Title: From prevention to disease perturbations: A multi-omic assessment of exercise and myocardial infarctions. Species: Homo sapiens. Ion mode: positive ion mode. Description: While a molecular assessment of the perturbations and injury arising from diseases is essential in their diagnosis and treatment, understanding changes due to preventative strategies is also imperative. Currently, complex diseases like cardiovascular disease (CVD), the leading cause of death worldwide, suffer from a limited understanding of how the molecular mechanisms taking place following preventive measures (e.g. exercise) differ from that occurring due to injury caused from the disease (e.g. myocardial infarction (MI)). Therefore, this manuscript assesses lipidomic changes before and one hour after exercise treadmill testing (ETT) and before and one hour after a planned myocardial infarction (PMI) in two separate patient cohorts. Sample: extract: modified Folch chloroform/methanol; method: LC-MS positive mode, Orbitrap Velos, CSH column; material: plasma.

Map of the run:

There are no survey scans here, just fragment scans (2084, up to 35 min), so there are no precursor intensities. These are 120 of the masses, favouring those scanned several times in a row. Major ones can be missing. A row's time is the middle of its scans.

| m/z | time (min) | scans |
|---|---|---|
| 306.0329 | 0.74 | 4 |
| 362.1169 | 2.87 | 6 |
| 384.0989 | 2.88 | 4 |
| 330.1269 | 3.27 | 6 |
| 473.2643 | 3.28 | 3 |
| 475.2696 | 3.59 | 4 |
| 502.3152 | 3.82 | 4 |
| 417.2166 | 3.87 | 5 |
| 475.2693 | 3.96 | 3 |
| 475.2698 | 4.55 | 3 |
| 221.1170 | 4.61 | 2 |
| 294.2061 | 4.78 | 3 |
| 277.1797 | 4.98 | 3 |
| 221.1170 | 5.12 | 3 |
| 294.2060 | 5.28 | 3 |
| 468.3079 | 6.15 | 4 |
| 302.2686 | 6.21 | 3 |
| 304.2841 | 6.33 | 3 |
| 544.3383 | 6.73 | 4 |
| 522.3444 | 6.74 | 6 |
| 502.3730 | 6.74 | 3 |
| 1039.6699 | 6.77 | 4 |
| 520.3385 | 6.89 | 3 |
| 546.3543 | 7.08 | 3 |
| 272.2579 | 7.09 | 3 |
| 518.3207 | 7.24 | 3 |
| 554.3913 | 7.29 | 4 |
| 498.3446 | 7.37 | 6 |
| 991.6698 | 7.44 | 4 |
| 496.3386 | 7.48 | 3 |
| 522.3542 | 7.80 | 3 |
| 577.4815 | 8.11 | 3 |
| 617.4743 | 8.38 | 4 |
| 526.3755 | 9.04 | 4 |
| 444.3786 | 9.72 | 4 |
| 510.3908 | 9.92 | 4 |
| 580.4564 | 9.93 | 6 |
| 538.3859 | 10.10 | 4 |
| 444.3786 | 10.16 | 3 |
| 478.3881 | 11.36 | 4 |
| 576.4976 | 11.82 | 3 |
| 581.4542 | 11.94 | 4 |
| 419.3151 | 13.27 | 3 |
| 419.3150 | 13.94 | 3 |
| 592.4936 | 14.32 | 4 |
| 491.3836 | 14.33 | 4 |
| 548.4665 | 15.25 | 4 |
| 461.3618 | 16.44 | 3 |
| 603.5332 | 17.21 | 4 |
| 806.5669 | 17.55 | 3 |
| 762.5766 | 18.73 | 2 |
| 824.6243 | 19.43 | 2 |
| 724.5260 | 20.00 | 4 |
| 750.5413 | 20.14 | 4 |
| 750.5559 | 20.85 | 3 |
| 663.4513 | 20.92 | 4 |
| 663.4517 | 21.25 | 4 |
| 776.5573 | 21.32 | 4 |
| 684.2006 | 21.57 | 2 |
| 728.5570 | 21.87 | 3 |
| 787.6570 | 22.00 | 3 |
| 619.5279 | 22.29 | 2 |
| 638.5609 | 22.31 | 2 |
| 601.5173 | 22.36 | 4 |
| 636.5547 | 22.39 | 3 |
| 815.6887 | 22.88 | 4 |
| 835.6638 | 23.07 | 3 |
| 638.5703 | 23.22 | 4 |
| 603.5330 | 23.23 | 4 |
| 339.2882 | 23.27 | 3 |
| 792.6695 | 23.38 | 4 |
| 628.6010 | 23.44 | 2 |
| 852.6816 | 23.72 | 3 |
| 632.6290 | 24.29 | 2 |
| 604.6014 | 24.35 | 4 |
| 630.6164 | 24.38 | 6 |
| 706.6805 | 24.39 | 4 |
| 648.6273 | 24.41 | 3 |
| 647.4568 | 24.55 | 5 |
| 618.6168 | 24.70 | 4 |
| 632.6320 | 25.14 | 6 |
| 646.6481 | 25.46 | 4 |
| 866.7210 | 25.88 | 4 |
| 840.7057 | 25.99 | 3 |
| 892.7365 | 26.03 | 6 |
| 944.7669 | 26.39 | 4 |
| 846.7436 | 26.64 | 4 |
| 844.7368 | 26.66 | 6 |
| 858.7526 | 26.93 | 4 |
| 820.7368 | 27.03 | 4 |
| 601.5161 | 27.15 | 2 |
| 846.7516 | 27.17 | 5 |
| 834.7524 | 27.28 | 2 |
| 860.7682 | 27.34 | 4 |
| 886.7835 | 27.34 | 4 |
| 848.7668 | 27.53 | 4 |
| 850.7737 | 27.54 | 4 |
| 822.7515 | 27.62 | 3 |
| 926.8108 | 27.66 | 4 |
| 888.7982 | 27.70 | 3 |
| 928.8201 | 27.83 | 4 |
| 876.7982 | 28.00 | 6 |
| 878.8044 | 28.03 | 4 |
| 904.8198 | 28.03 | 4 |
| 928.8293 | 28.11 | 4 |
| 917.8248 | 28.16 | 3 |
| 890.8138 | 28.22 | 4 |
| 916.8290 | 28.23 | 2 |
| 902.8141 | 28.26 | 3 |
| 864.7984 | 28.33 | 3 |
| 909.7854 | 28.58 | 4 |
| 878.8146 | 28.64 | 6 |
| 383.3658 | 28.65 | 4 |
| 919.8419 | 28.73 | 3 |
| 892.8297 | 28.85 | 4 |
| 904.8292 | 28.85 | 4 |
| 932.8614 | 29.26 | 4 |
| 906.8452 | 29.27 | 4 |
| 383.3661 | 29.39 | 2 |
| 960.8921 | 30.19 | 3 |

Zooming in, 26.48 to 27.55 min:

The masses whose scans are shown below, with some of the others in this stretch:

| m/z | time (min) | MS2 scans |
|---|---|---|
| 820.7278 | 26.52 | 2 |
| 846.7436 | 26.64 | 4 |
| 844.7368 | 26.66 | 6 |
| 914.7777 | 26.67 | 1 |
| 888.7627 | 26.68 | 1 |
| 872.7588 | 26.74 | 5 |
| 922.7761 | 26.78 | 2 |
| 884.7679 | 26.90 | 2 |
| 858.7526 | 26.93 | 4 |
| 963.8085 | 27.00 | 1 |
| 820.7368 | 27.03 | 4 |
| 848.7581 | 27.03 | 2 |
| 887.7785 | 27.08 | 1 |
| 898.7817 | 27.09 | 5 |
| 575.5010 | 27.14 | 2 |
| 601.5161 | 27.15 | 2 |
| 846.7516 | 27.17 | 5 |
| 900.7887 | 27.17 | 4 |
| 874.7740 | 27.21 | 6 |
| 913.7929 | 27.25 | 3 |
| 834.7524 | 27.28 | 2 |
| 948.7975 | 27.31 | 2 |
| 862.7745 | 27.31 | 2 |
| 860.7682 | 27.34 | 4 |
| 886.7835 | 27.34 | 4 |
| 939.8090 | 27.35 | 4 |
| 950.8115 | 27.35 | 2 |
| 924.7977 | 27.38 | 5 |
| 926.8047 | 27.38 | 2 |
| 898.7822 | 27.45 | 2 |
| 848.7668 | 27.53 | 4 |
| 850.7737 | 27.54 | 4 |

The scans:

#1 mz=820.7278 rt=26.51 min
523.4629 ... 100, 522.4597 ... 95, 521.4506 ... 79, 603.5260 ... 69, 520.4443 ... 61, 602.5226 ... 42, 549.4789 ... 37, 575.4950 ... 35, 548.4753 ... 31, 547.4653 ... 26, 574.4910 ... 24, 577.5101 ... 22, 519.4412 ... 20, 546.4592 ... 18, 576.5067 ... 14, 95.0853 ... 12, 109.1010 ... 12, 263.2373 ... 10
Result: Ion formula probably C51H96NO6+. The selected precursor is its M+2 isotope peak.

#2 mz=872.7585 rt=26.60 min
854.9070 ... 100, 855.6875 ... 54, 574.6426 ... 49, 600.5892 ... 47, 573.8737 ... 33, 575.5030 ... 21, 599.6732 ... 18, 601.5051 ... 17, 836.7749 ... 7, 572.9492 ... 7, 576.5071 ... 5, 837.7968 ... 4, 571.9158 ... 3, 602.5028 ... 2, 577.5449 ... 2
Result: Ion formula probably C55H100NO6+. The selected precursor is its M+2 isotope peak.

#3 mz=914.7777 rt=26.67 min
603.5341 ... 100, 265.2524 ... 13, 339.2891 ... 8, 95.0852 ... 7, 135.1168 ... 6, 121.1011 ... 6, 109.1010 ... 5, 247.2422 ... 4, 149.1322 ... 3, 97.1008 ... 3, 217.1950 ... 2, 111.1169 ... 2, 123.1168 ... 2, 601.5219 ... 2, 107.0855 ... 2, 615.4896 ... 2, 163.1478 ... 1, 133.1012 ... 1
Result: Ion formula probably C57H104NO7+.
Annotated peaks: 603.5341 C39H71O4+; 339.2891 C21H39O3+; 265.2524 C18H33O+; 247.2422 C18H31+; 135.1168 C10H15+; 121.1011 C9H13+; 109.1010 C8H13+; 95.0852 C7H11+

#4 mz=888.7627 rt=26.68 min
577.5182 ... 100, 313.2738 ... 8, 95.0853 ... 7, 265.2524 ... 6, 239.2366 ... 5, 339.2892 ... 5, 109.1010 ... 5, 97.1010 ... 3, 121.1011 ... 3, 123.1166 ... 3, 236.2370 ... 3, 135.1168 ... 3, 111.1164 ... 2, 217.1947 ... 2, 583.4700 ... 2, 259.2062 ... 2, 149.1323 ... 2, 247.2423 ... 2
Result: Ion formula probably C55H102NO7+.
Annotated peaks: 577.5182 C37H69O4+; 339.2892 C21H39O3+; 313.2738 C19H37O3+; 265.2524 C18H33O+; 239.2366 C16H31O+; 109.1010 C8H13+; 95.0853 C7H11+

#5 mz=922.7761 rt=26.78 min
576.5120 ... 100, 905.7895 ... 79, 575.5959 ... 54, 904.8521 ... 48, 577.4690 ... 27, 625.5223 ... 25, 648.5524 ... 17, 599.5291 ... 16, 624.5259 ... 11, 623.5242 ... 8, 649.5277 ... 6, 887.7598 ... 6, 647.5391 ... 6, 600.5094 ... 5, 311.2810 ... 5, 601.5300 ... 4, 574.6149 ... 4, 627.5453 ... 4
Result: Composition C59H102NO6+; not identified further. The selected precursor is its M+2 isotope peak.

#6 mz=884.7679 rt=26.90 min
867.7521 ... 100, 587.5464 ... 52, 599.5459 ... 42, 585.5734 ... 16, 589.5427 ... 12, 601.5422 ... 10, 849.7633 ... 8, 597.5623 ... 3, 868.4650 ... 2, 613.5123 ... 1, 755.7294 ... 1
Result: Ion formula probably C56H102NO6+. A better scan would help confirm this.

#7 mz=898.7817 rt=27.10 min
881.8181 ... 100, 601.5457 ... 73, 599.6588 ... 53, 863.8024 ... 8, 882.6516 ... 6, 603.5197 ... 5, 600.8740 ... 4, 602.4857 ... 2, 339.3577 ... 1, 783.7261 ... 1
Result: Ion formula probably C57H104NO6+.

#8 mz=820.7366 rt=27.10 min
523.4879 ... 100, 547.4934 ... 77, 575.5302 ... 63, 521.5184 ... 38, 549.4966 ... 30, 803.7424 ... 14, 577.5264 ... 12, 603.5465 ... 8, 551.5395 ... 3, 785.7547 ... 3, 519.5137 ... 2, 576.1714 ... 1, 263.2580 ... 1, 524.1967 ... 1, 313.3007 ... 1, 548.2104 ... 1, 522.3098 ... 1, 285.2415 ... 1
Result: Composition C51H98NO6+; not identified further. A better scan would help confirm this.

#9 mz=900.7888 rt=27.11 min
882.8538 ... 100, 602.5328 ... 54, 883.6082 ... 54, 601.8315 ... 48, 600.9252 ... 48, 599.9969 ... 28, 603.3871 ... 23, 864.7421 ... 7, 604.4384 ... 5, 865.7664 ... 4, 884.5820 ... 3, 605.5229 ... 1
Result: Ion formula probably C57H104NO6+. The selected precursor is its M+2 isotope peak.

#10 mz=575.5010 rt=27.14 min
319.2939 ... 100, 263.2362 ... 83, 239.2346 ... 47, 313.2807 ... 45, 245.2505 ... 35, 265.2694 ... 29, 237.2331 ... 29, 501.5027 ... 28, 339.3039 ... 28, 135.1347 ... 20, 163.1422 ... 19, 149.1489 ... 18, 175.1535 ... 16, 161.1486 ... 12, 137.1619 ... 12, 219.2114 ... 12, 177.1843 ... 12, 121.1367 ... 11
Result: Ion formula probably C37H67O4+. Much of the strong signal is not assigned to this ion.

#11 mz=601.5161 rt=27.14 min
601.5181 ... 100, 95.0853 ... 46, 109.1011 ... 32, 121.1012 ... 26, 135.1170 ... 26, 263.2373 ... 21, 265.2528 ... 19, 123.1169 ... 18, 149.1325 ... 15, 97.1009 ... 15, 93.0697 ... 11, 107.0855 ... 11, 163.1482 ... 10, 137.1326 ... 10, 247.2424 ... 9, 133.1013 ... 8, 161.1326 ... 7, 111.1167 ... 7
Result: Likely formula C39H70O5 ([M+H-H2O]+, ion C39H69O4+).
Annotated peaks: 601.5181 C39H69O4+ (precursor); 265.2528 C18H33O+; 263.2373 C18H31O+; 247.2424 C18H31+; 163.1482 C12H19+; 161.1326 C12H17+; 149.1325 C11H17+; 137.1326 C10H17+; 135.1170 C10H15+; 133.1013 C10H13+; 123.1169 C9H15+; 121.1012 C9H13+; 111.1167 C8H15+; 109.1011 C8H13+; 107.0855 C8H11+; 97.1009 C7H13+; 95.0853 C7H11+; 93.0697 C7H9+

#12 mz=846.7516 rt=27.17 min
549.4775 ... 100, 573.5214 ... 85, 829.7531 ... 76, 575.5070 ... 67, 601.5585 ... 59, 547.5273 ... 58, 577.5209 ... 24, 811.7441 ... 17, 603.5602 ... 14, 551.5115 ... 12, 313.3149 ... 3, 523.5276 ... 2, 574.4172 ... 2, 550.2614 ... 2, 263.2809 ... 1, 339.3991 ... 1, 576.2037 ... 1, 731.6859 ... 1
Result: Composition C53H100NO6+; not identified further.

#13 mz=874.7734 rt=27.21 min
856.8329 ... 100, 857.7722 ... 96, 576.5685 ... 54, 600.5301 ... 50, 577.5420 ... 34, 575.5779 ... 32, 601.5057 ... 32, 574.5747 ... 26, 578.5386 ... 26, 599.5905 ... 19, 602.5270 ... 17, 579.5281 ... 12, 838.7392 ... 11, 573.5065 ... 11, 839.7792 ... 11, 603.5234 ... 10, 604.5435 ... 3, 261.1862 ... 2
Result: Ion formula probably C55H102NO6+. The selected precursor is its M+2 isotope peak.

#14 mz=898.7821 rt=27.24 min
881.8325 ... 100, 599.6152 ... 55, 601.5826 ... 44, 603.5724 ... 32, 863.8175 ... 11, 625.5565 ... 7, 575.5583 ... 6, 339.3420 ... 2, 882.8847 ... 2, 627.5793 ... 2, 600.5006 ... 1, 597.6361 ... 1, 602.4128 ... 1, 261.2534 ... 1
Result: Ion formula probably C57H104NO6+. A better scan would help confirm this.

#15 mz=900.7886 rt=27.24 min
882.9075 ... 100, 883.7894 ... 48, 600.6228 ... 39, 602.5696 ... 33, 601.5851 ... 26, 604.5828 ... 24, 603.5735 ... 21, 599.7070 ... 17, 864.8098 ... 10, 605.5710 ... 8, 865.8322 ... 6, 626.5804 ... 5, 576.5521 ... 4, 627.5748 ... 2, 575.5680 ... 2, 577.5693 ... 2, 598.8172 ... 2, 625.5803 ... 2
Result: Ion formula probably C57H104NO6+. The selected precursor is its M+2 isotope peak.

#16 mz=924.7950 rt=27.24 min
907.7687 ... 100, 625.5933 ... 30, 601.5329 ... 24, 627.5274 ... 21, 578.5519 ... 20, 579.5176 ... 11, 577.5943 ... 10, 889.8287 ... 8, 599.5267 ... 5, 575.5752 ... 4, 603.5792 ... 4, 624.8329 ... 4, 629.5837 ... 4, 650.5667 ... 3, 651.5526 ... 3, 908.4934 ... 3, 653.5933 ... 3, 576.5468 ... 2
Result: Ion formula probably C59H106NO6+. A better scan would help confirm this.

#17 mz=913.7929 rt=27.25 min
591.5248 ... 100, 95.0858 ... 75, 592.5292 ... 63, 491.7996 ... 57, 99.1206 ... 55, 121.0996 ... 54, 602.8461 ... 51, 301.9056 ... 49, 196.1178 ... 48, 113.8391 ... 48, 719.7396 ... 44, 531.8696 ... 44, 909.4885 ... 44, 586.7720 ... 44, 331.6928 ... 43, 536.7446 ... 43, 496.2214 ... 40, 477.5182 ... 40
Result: Composition C57H105N2O6+; not identified further. This ion alone may not settle the call.

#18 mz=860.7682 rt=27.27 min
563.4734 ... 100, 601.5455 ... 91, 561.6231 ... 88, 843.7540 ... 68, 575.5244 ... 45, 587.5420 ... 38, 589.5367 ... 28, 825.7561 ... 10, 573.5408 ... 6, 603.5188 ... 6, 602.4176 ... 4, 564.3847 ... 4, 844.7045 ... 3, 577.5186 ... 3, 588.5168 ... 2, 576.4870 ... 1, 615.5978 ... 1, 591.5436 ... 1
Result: Ion formula probably C54H102NO6+.

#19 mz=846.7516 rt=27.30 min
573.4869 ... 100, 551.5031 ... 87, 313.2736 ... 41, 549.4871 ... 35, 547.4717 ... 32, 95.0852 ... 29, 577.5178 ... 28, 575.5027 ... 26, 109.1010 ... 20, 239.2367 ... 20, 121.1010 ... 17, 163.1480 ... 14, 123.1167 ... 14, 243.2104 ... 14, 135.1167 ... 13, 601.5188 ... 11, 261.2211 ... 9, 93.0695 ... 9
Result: Lipid: TG 50:3 (C53H96O6, [M+NH4]+).
Annotated peaks: 601.5188 C39H69O4+; 577.5178 C37H69O4+; 575.5027 C37H67O4+; 573.4869 C37H65O4+; 551.5031 C35H67O4+; 549.4871 C35H65O4+; 547.4717 C35H63O4+; 313.2736 C19H37O3+; 261.2211 C18H29O+; 243.2104 C18H27+; 239.2367 C16H31O+; 163.1480 C12H19+; 135.1167 C10H15+; 123.1167 C9H15+; 121.1010 C9H13+; 109.1010 C8H13+; 95.0852 C7H11+; 93.0695 C7H9+

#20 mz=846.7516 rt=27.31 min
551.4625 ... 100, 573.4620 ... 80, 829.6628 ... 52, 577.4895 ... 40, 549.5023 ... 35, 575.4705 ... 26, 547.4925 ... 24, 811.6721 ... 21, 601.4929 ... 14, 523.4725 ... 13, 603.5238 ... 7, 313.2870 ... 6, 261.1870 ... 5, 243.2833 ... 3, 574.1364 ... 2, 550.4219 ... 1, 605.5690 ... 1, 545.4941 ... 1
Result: Composition C53H100NO6+; not identified further. A better scan would help confirm this. Much of the strong signal is not assigned to this ion.

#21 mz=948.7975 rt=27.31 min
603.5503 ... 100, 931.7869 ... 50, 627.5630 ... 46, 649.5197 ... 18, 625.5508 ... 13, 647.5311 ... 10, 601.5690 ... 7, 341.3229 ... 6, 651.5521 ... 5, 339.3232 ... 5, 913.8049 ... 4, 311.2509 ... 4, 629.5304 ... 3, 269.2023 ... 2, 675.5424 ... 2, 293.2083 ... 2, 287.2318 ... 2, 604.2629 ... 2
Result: Composition C61H106NO6+; not identified further. A better scan would help confirm this.

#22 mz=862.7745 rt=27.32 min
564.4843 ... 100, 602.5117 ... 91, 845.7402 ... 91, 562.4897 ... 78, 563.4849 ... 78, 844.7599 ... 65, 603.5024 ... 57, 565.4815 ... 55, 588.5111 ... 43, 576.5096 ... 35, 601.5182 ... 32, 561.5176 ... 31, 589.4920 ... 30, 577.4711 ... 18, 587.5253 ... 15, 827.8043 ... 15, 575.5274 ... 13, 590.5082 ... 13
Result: Composition C54H102NO6+; not identified further. The selected precursor is its M+2 isotope peak.

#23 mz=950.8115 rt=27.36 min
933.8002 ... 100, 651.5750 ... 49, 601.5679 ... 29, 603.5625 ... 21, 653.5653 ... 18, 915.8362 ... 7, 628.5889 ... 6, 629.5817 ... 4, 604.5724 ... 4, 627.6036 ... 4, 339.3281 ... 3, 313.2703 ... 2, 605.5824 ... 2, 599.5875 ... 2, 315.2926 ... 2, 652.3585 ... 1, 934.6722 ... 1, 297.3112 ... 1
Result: Composition C61H108NO6+; not identified further. A better scan would help confirm this.

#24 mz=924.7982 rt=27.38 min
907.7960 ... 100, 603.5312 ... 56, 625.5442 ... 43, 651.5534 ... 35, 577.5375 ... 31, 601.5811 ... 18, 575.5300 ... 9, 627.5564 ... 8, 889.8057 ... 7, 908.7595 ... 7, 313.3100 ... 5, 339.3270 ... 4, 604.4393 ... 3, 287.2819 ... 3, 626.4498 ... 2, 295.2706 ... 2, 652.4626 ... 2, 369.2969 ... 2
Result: Composition C59H106NO6+; not identified further. Class: Glycerolipids.
Annotated peaks: 907.7960 C59H105NO5+•; 651.5534 C40H75O6+; 627.5564 C38H75O6+; 625.5442 C41H71NO3+•; 601.5811 C40H75NO2+•; 313.3100 C20H41O2+

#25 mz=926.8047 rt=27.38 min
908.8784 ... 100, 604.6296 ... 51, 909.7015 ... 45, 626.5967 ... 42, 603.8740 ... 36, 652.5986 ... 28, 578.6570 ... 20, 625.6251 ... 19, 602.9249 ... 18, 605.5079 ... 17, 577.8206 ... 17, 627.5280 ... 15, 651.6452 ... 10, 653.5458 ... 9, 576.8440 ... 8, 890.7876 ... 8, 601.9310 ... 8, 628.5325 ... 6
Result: Ion formula probably C59H106NO6+. The selected precursor is its M+2 isotope peak.

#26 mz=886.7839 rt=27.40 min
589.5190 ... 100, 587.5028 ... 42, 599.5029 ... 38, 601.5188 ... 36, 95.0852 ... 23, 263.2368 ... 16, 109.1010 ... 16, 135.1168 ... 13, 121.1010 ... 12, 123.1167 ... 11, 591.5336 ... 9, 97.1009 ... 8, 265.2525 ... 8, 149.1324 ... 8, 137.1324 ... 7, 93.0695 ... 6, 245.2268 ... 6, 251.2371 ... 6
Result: triacylglycerol; TG 53:4; C56H100O6; [M+NH4]+.
Annotated peaks: 601.5188 C39H69O4+; 599.5029 C39H67O4+; 591.5336 C38H71O4+; 589.5190 C38H69O4+; 587.5028 C38H67O4+; 265.2525 C18H33O+; 263.2368 C18H31O+; 251.2371 C17H31O+; 245.2268 C18H29+; 149.1324 C11H17+; 137.1324 C10H17+; 135.1168 C10H15+; 123.1167 C9H15+; 121.1010 C9H13+; 109.1010 C8H13+; 97.1009 C7H13+; 95.0852 C7H11+; 93.0695 C7H9+

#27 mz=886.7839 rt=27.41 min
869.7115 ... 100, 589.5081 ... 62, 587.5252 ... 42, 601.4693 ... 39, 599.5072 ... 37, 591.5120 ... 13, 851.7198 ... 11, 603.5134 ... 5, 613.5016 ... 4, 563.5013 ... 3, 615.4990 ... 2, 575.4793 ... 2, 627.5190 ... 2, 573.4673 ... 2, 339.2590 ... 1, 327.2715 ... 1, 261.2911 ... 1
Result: Composition C56H104NO6+; not identified further.

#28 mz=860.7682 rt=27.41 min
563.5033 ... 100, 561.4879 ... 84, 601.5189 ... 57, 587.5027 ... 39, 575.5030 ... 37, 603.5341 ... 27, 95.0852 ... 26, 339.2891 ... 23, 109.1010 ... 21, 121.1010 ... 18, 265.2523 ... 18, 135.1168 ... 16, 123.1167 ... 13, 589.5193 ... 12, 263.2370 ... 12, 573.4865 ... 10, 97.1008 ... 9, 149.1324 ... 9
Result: Lipid: TG 51:3 (C54H98O6, [M+NH4]+). Only the total of carbons and double bonds is known.
Annotated peaks: 603.5341 C39H71O4+; 601.5189 C39H69O4+; 589.5193 C38H69O4+; 587.5027 C38H67O4+; 575.5030 C37H67O4+; 573.4865 C37H65O4+; 563.5033 C36H67O4+; 561.4879 C36H65O4+; 339.2891 C21H39O3+; 265.2523 C18H33O+; 263.2370 C18H31O+; 149.1324 C11H17+; 135.1168 C10H15+; 123.1167 C9H15+; 121.1010 C9H13+; 109.1010 C8H13+; 97.1008 C7H13+; 95.0852 C7H11+

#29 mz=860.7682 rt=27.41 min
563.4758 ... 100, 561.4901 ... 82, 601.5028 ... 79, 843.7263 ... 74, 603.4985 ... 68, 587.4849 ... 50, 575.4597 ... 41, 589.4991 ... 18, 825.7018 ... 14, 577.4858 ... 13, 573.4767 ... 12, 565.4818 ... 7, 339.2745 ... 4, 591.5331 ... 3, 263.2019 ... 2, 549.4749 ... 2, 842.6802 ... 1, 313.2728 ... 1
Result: Ion formula probably C54H102NO6+.

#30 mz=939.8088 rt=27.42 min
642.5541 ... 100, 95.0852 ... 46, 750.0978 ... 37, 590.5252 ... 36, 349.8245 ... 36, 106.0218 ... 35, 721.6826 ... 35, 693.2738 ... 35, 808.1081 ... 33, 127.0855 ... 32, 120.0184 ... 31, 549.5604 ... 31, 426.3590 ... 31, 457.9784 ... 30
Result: Composition C59H107N2O6+; not identified further. This ion alone may not settle the call.
Annotated peaks: 590.5252 C38H70O4+•; 549.5604 C37H73O2+; 426.3590 C25H48NO4+; 127.0855 C6H11N2O+; 95.0852 C7H11+

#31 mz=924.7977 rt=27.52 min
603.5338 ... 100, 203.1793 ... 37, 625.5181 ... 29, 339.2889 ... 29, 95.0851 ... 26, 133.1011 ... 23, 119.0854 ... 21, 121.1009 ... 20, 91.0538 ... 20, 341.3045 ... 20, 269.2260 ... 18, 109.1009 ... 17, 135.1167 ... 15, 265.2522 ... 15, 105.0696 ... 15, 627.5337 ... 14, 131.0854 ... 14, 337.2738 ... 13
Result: triacylglycerol; TG 56:6; C59H102O6; [M+NH4]+.
Annotated peaks: 627.5337 C41H71O4+; 625.5181 C41H69O4+; 603.5338 C39H71O4+; 341.3045 C21H41O3+; 339.2889 C21H39O3+; 337.2738 C21H37O3+; 269.2260 C20H29+; 265.2522 C18H33O+; 203.1793 C15H23+; 135.1167 C10H15+; 133.1011 C10H13+; 131.0854 C10H11+; 121.1009 C9H13+; 119.0854 C9H11+; 109.1009 C8H13+; 105.0696 C8H9+; 95.0851 C7H11+; 91.0538 C7H7+

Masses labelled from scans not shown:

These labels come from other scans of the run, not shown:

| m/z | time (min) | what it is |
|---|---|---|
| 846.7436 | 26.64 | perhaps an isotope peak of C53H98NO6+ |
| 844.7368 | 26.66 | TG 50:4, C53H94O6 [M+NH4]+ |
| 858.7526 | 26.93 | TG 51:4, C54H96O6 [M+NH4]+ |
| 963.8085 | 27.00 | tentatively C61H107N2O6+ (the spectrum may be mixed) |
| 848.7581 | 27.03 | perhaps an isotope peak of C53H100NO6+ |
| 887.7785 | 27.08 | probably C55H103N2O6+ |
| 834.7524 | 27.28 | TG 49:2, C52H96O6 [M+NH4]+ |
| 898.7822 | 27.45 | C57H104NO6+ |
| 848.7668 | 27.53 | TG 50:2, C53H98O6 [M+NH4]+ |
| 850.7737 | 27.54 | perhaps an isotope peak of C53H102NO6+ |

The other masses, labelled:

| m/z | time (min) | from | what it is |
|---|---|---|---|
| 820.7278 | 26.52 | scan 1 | perhaps an isotope peak of C51H96NO6+ |
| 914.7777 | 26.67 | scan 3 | tentatively C57H104NO7+ |
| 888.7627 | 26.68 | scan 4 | tentatively C55H102NO7+ |
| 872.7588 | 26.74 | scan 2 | perhaps an isotope peak of C55H100NO6+ |
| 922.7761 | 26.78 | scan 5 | perhaps an isotope peak of C59H102NO6+ |
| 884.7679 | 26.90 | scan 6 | tentatively C56H102NO6+ |
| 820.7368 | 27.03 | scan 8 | probably C51H98NO6+ |
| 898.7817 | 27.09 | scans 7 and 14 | tentatively C57H104NO6+ |
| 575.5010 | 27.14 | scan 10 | tentatively C37H67O4+ (the spectrum may be mixed) |
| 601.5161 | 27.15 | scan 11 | probably C39H70O5 [M+H-H2O]+ |
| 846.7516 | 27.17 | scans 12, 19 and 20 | TG 50:3, C53H96O6 [M+NH4]+ |
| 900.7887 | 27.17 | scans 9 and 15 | perhaps an isotope peak of C57H104NO6+ |
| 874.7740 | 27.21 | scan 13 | perhaps an isotope peak of C55H102NO6+ |
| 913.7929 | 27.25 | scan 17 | probably C57H105N2O6+ |
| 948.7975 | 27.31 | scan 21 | probably C61H106NO6+ |
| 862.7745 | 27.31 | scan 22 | perhaps an isotope peak of C54H102NO6+ |
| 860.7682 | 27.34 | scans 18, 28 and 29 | TG 51:3, C54H98O6 [M+NH4]+ |
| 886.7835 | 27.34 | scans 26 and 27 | TG 53:4, C56H100O6 [M+NH4]+ |
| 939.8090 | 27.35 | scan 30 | probably C59H107N2O6+ |
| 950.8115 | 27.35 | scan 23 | probably C61H108NO6+ |
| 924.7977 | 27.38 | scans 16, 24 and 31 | TG 56:6, C59H102O6 [M+NH4]+ |
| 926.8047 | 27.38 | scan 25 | perhaps an isotope peak of C59H106NO6+ |